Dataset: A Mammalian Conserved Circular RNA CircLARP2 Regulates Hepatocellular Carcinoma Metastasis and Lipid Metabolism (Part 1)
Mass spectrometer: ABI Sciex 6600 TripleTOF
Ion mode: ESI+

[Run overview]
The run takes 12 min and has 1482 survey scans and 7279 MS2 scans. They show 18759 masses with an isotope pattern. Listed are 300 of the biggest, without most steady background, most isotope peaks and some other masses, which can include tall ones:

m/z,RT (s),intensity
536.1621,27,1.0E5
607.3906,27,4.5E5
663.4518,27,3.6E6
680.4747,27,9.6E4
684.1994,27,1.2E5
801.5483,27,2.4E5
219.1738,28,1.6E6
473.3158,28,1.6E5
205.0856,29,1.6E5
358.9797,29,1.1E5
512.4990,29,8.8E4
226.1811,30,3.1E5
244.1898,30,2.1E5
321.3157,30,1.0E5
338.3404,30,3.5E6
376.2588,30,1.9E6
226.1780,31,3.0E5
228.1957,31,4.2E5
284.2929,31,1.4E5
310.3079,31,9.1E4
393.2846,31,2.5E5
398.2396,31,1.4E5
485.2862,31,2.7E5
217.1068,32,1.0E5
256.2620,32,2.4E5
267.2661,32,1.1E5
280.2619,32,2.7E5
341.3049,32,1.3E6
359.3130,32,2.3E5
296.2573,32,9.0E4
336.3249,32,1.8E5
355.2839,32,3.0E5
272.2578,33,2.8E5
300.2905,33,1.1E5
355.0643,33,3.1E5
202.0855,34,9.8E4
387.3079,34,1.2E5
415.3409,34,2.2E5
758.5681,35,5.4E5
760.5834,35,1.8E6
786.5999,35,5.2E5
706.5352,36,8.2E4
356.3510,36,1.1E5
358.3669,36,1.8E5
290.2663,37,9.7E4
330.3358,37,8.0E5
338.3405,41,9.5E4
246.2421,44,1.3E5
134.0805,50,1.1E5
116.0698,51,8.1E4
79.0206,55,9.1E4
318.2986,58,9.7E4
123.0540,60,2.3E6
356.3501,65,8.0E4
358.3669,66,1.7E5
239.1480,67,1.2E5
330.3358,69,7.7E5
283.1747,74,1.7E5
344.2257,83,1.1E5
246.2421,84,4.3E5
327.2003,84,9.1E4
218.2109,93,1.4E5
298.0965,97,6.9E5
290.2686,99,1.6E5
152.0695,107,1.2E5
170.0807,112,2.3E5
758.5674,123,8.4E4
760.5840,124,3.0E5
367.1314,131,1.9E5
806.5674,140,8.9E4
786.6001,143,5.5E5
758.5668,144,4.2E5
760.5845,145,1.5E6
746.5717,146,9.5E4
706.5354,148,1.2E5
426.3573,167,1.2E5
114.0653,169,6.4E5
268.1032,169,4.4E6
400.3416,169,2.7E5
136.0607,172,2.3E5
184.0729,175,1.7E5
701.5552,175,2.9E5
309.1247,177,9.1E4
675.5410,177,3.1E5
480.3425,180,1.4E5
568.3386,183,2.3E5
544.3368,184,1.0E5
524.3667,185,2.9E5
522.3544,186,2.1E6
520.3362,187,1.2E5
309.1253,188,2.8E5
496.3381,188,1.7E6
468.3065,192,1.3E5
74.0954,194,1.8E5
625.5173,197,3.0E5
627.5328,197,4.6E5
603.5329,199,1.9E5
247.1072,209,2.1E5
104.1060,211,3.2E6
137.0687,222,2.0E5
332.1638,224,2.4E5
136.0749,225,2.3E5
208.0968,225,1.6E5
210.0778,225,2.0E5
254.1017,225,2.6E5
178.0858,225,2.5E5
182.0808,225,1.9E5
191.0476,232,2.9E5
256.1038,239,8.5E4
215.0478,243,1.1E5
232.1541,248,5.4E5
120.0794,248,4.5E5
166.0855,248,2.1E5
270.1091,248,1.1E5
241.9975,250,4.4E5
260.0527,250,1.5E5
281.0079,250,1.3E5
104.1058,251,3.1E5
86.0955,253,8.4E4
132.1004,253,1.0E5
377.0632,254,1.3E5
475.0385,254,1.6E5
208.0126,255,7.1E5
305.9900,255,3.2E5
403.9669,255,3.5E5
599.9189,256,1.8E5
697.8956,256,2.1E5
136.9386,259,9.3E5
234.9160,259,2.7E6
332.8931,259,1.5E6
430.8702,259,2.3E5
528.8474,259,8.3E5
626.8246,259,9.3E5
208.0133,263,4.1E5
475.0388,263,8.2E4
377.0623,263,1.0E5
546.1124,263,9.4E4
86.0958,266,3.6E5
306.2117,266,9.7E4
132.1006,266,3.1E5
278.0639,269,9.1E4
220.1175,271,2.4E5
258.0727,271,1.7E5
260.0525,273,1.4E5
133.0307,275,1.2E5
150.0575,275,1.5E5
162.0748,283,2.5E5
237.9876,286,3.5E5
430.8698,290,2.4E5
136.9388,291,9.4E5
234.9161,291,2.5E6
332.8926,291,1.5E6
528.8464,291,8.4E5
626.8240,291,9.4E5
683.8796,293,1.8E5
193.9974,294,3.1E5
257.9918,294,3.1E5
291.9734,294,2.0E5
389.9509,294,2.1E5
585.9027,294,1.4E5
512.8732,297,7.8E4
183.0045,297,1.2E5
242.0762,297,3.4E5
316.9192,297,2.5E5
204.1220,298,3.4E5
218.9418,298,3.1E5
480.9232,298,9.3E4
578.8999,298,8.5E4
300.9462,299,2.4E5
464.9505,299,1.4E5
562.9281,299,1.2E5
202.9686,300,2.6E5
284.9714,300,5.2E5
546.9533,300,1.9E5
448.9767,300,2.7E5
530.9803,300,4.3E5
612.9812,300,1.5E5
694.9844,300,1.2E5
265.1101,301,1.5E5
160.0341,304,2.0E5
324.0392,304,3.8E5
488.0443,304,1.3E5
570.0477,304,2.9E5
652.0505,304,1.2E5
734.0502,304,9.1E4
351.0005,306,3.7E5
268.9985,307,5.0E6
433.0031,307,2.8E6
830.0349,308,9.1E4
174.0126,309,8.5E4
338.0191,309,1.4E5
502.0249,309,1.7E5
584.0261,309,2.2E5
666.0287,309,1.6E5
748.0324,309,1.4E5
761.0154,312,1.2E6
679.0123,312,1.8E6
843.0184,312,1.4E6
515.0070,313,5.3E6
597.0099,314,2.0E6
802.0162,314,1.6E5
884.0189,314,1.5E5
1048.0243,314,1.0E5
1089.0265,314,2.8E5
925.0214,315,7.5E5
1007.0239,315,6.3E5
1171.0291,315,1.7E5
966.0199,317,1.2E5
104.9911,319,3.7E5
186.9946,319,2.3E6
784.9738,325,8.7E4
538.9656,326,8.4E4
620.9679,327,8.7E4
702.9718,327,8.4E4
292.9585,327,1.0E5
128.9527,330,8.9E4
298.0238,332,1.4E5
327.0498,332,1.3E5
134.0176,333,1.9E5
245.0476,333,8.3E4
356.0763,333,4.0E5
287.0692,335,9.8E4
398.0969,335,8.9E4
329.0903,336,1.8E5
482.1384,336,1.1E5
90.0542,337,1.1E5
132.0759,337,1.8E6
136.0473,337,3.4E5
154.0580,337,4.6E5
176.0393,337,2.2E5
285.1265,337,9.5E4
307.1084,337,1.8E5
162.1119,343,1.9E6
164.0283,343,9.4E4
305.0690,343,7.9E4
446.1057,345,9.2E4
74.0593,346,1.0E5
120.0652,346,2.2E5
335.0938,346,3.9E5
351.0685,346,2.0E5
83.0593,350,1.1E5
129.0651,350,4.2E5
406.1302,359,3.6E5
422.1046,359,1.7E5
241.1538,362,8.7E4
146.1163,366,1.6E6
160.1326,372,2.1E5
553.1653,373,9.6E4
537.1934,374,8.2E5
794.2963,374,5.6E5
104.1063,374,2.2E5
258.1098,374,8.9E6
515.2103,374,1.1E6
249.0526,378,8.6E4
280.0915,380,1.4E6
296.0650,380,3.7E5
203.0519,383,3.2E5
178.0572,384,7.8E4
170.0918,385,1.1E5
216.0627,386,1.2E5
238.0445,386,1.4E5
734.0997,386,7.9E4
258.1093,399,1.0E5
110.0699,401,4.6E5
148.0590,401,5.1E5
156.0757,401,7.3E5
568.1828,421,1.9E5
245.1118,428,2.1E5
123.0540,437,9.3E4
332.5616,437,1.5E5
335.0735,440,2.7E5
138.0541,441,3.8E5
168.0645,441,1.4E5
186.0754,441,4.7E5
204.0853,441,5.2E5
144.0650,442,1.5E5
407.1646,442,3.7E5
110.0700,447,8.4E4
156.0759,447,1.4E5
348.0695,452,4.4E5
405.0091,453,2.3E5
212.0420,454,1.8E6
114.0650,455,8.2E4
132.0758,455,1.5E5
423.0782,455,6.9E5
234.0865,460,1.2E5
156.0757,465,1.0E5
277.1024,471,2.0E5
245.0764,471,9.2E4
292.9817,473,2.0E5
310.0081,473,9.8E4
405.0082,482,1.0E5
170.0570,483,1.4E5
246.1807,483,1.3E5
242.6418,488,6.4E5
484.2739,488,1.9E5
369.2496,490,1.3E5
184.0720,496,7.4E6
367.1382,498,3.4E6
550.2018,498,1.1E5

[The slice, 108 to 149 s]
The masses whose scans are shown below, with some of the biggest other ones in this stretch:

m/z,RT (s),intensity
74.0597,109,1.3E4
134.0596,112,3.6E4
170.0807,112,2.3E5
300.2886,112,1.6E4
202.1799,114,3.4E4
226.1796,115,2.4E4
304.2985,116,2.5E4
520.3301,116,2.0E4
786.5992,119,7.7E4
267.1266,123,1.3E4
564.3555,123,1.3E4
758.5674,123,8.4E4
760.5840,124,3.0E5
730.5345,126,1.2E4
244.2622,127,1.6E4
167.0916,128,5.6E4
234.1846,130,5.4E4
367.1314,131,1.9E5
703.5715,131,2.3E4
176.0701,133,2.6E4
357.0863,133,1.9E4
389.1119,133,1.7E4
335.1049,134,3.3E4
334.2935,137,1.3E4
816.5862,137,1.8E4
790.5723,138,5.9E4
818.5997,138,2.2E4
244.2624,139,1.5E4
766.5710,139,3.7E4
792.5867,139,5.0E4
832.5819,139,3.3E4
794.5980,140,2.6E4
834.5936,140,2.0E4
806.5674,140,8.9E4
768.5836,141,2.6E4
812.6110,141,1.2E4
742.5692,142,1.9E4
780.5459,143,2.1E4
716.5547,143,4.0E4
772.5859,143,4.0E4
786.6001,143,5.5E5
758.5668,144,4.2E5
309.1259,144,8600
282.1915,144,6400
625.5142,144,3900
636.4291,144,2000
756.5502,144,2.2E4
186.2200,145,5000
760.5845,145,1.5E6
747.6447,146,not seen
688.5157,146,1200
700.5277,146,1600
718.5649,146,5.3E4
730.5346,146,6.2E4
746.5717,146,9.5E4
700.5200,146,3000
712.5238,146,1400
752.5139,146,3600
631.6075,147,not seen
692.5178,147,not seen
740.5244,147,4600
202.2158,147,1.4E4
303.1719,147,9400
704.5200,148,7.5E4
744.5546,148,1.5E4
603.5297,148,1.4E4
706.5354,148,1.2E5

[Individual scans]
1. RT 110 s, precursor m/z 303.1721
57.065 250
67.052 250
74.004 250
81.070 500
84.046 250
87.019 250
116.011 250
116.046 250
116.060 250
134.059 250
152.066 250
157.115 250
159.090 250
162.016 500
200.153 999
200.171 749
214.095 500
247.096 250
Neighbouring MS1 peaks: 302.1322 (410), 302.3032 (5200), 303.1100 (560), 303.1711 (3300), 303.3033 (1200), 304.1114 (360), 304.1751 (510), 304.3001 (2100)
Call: Neutral losses: C6H10O4 to 157.115. Low-mass fragments fit 84.046 C4H6NO+. Formula: undetermined. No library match.

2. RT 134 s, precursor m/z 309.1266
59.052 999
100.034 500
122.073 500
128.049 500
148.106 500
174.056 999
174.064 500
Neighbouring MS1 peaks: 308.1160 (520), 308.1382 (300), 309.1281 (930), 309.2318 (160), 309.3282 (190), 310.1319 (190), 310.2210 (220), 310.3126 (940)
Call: Ion formula probably C15H21N2O3S+. A better scan would help confirm this. (p = 0.73).
Peak formulas, by exact mass: m/z 128.049 C9H6N+ (C6H15NO3S lost); m/z 174.056 C10H8NO2+ (C5H13NOS lost)

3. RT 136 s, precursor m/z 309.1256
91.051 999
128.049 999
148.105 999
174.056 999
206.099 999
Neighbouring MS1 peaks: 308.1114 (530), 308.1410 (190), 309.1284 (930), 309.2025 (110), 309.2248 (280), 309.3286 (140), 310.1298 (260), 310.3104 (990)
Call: Tentatively benzylpenilloic acid, CC1(C)SC(CNC(=O)Cc2ccccc2)NC1C(=O)O (C15H20N2O3S, [M+H]+). (p = 0.69).
Ranked candidates for C15H20N2O3S [M+H]+: 0.69 benzylpenilloic acid, CC1(C)SC(CNC(=O)Cc2ccccc2)NC1C(=O)O; 0.31 none of these
Peak formulas, by exact mass: m/z 91.051 C2H7N2O2+; m/z 128.049 C9H6N+ (C6H15NO3S lost); m/z 206.099 C12H16NS+ (C3H5NO3 lost)

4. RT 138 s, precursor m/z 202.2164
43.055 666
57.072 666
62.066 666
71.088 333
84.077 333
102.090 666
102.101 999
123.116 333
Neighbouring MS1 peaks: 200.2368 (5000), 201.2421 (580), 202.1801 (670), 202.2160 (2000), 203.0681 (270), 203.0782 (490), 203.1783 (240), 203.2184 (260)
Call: Composition C12H28NO+; not identified further. A better scan would help confirm this. Some main peaks are unassigned, so the spectrum may be mixed.

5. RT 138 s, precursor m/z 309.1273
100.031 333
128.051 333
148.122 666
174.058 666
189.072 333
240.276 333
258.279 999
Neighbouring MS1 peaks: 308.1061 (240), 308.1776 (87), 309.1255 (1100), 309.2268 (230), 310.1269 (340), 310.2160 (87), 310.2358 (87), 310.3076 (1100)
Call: Ion formula probably C15H21N2O3S+. A better scan would help confirm this. (p = 0.73).
Peak formulas, by exact mass: m/z 128.051 C9H6N+ (C6H15NO3S lost); m/z 174.058 C7H12NO2S+ (C8H9NO lost); m/z 189.072 C12H13S+ (C3H8N2O3 lost)

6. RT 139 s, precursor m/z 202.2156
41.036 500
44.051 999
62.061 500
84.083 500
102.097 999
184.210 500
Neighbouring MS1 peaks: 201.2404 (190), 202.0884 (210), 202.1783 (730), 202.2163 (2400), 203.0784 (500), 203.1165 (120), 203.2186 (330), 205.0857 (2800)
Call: Composition C12H28NO+; not identified further. A better scan would help confirm this. Some main peaks are unassigned, so the spectrum may be mixed.

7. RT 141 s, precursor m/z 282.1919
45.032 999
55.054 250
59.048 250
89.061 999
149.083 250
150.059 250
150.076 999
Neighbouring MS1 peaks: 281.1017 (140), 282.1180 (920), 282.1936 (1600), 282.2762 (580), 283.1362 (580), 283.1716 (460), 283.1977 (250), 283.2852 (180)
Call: Low-mass fragments fit 59.048 C3H7O+, 55.054 C4H7+, 45.032 C2H5O+. Formula: undetermined. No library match. The spectrum may be mixed.

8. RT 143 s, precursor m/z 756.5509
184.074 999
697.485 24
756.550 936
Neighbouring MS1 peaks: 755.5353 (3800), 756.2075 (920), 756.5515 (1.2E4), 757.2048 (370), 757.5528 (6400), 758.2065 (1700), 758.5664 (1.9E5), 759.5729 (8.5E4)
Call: C42H79NO8P+; most likely C42H78NO8P as [M+H]+. No structure assigned. (p = 0.97) Class: Glycerophospholipids.

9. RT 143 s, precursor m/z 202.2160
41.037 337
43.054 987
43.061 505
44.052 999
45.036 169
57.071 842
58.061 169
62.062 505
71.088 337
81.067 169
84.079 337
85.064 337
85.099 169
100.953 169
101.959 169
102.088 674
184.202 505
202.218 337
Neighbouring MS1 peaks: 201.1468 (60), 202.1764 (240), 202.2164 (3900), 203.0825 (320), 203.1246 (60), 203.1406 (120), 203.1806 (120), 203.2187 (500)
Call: Composition C12H28NO+; not identified further. A better scan would help confirm this. Some main peaks are unassigned, so the spectrum may be mixed.

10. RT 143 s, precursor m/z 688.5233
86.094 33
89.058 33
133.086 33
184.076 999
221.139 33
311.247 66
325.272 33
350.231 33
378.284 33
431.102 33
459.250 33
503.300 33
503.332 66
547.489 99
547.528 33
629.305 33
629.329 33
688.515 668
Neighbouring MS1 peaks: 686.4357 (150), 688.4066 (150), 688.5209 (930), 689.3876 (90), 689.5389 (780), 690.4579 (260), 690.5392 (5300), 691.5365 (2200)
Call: Formula candidates: C38H75NO7P+, score 0.34. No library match.

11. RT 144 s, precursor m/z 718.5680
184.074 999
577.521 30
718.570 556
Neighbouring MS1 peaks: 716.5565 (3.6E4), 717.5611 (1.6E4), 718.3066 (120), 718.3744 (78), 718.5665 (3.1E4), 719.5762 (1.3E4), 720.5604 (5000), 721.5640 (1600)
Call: C40H81NO7P+; most likely C40H80NO7P as [M+H]+. No structure assigned. (p = 0.99) Class: Glycerophospholipids.

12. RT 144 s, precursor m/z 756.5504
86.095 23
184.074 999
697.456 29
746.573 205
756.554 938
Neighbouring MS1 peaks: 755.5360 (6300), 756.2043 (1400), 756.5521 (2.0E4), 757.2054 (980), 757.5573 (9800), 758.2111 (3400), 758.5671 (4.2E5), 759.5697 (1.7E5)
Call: [M+H]+ of PC 34:3, C42H78NO8P (rule-based lipid annotation).

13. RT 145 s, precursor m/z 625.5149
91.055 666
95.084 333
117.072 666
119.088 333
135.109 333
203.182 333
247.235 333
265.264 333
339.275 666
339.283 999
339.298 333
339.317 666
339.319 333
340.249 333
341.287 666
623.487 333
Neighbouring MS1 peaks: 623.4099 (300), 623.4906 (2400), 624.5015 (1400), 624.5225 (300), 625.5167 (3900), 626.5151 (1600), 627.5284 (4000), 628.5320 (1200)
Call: Composition C39H70NaO4+; not identified further. Another ion of the same compound would help confirm this. Some main peaks are unassigned, so the spectrum may be mixed.

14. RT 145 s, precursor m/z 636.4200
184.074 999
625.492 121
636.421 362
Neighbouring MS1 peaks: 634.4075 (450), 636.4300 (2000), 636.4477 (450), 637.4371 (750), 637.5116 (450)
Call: C32H63NO9P+; most likely C32H62NO9P as [M+H]+. No structure assigned. (p = 0.77) Class: Glycerophospholipids. A better scan would help confirm this.

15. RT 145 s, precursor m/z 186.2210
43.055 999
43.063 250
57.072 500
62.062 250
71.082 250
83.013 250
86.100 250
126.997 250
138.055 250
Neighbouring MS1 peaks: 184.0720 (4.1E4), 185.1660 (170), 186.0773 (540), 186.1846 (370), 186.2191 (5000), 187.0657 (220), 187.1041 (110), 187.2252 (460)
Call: Composition C12H28N+; not identified further. Some main peaks are unassigned, so the spectrum may be mixed.

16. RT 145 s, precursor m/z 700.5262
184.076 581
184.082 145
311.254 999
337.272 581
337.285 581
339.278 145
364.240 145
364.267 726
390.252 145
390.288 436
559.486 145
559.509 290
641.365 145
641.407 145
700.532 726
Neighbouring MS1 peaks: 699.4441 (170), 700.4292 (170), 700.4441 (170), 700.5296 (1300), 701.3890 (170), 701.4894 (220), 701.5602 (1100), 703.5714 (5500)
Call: Ion formula probably C39H75NO7P+. (p = 0.88). Class: Glycerophospholipids.
Peak formulas, by exact mass: m/z 184.076 C12H10NO+; m/z 337.272 C21H37O3+; m/z 337.285 C18H42O3P+; m/z 559.486 C33H68O4P+ (C6H7NO3 lost); m/z 559.509 C37H67O3+ (C2H8NO4P lost); m/z 700.532 C39H75NO7P+ precursor

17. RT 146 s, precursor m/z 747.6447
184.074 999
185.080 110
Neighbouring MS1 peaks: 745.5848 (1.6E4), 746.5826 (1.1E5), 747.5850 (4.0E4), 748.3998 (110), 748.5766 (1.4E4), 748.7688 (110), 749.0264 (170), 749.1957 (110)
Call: C42H88N2O6P+; most likely C42H87N2O6P as [M+H]+. No structure assigned. (p = 1.00) Class: Sphingolipids.

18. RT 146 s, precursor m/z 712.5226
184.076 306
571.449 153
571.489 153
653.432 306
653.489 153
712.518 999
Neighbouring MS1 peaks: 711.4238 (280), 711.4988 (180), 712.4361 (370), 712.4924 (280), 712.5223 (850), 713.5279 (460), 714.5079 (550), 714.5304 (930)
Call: Composition C38H76NNaO7P+; not identified further. (p = 0.97). Class: Glycerophospholipids. Another ion of the same compound would help confirm this.
Peak formulas, by exact mass: m/z 184.076 C12H10NO+; m/z 712.518 C38H76NNaO7P+ precursor

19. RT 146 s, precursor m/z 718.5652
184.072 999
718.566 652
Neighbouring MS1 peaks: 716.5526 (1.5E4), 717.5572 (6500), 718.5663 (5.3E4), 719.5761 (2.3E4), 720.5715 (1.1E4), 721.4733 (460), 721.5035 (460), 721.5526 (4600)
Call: Probably PC O-32:2, C40H78NO7P, as [M+H]+. What was isolated is the M+2 isotope of that ion. (p = 0.77)

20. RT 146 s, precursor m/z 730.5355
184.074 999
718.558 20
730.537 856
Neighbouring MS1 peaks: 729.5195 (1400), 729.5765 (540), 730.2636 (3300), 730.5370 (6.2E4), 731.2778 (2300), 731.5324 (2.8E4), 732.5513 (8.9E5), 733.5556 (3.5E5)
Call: C40H77NO8P+; most likely C40H76NO8P as [M+H]+. No structure assigned. (p = 0.81)

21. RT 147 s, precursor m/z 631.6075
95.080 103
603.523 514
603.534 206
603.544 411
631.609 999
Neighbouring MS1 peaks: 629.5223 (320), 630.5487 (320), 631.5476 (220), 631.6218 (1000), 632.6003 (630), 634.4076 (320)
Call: Reads as inorganic or metal-containing ion. (p = 0.65)

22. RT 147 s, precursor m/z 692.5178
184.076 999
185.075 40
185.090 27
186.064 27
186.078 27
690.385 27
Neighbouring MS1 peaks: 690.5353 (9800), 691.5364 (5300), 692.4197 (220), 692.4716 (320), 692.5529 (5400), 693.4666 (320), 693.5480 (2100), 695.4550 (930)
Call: C37H75NO8P+; most likely C37H74NO8P as [M+H]+. No structure assigned. (p = 0.98). Class: Glycerophospholipids.
Peak formulas, by exact mass: m/z 184.076 C12H10NO+

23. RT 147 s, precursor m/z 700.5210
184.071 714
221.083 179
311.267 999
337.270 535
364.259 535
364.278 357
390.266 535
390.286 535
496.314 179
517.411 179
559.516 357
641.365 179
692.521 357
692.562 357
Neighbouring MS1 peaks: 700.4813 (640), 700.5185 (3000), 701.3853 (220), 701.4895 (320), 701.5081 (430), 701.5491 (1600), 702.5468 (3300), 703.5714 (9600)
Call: Ion formula probably C39H75NO7P+. A better scan would help confirm this.

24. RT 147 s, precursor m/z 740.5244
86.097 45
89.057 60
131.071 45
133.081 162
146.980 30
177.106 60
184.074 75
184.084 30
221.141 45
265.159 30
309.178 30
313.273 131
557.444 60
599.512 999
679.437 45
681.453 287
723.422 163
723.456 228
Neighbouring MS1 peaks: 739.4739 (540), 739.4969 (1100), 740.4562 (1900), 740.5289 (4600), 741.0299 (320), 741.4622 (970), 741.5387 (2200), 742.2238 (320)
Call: Ion formula probably C41H75NO8P+.

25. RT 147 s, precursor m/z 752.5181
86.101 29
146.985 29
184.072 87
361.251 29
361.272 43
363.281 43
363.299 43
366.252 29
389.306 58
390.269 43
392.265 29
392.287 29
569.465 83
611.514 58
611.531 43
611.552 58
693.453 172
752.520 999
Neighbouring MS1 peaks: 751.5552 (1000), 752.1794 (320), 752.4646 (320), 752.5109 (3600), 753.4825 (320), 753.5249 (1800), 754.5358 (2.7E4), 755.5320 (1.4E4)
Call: Appears at about the same time as scan 20, and together they fit one molecule, C40H76NO8P, as [M+H]+ there and [M+Na]+ here. So this ion is probably C40H76NNaO8P+.
Peak formulas, by exact mass: m/z 146.985 C4H4O4P+; m/z 389.306 C25H41O3+; m/z 611.552 C38H76O3P+ (C2NNaO5 lost); m/z 752.520 C40H76NNaO8P+ precursor

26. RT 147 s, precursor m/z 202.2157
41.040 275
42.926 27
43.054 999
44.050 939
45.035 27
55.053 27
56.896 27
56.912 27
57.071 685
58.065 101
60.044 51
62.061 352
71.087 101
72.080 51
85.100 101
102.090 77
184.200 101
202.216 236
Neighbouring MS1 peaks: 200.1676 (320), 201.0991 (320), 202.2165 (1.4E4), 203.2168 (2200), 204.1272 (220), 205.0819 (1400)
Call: C12H28NO+; most likely C12H27NO as [M+H]+. No structure assigned. (p = 0.97). Class: Organonitrogen compounds.
Peak formulas, by exact mass: m/z 41.040 C3H5+; m/z 43.054 C3H7+ (C9H21NO lost); m/z 44.050 C2H6N+ (C10H22O lost); m/z 57.071 C4H9+ (C8H19NO lost); m/z 58.065 C3H8N+ (C9H20O lost); m/z 60.044 C2H6NO+ (C10H22 lost); m/z 62.061 C2H8NO+ (C10H20 lost); m/z 72.080 C4H10N+ (C8H18O lost); m/z 85.100 C6H13+ (C6H15NO lost); m/z 102.090 C5H12NO+ (C7H16 lost); m/z 202.216 C12H28NO+ precursor

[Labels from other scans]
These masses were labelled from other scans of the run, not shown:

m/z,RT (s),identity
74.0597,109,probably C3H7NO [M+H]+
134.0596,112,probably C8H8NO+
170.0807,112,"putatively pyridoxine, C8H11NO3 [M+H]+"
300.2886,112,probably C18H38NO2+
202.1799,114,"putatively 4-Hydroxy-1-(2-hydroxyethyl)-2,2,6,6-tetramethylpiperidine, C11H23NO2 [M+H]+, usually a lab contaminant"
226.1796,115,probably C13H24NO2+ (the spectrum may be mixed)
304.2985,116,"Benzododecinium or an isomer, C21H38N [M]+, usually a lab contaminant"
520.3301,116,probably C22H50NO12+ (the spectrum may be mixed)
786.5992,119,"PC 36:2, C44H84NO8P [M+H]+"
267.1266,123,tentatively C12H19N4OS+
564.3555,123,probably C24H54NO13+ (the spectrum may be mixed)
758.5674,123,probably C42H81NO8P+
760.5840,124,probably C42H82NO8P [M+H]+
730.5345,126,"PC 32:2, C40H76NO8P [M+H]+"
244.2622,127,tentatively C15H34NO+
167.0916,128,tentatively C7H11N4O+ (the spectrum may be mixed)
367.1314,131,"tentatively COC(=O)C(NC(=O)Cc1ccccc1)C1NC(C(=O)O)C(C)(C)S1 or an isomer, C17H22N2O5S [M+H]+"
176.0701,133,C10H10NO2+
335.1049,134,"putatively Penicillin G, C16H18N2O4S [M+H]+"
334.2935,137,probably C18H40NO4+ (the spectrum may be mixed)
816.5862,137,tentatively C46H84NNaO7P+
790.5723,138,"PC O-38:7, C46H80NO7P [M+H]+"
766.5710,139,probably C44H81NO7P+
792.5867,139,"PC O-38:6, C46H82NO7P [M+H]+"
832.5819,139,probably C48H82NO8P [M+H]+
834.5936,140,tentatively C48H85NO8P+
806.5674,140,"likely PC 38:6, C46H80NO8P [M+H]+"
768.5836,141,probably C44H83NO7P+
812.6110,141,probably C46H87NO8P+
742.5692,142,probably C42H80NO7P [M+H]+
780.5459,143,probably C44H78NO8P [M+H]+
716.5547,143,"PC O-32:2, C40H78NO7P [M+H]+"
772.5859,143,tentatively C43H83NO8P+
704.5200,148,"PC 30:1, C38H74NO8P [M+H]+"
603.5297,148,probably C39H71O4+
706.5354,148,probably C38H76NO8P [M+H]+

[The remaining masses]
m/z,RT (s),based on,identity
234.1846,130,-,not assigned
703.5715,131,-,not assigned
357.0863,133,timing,probably [M+Na]+ of the molecule that gives 335.1049 (putatively Penicillin G)
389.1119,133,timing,probably [M+Na]+ of the molecule that gives 367.1314 (C17H22N2O5S)
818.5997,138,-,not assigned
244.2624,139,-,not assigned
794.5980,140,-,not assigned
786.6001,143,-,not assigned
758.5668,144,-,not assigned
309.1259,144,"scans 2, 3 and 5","tentatively benzylpenilloic acid, C15H20N2O3S [M+H]+"
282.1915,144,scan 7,not assigned
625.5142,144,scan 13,probably C39H70NaO4+ (the spectrum may be mixed)
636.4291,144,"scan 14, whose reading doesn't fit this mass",not assigned
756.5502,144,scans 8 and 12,"PC 34:3, C42H78NO8P [M+H]+"
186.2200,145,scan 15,probably C12H28N+ (the spectrum may be mixed)
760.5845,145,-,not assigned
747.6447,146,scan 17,"probably C42H87N2O6P [M+H]+ (not in the survey scan, so doubtful)"
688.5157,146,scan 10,not assigned
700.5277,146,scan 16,tentatively C39H75NO7P+
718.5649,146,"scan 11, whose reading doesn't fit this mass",not assigned
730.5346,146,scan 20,probably C40H76NO8P [M+H]+
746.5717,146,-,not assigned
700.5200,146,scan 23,tentatively C39H75NO7P+
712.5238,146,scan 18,probably C38H76NNaO7P+
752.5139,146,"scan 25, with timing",probably [M+Na]+ of the molecule that gives 730.5346 (C40H76NO8P)
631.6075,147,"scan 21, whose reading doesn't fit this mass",not assigned
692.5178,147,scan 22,"probably C37H74NO8P [M+H]+ (not in the survey scan, so doubtful)"
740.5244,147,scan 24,tentatively C41H75NO8P+
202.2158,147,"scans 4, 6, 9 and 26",probably C12H27NO [M+H]+
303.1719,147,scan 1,not assigned
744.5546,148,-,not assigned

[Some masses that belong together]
- At 131 s, 2 masses probably come from one molecule, tentatively COC(=O)C(NC(=O)Cc1ccccc1)C1NC(C(=O)O)C(C)(C)S1 or an isomer (C17H22N2O5S): 367.1314 [M+H]+ and 389.1119 [M+Na]+.
- At 134 s, 2 masses probably come from one molecule, putatively Penicillin G (C16H18N2O4S): 335.1049 [M+H]+ and 357.0863 [M+Na]+.
- At 146 s, 2 masses probably come from one molecule, C40H76NO8P: 730.5346 [M+H]+ and 752.5139 [M+Na]+.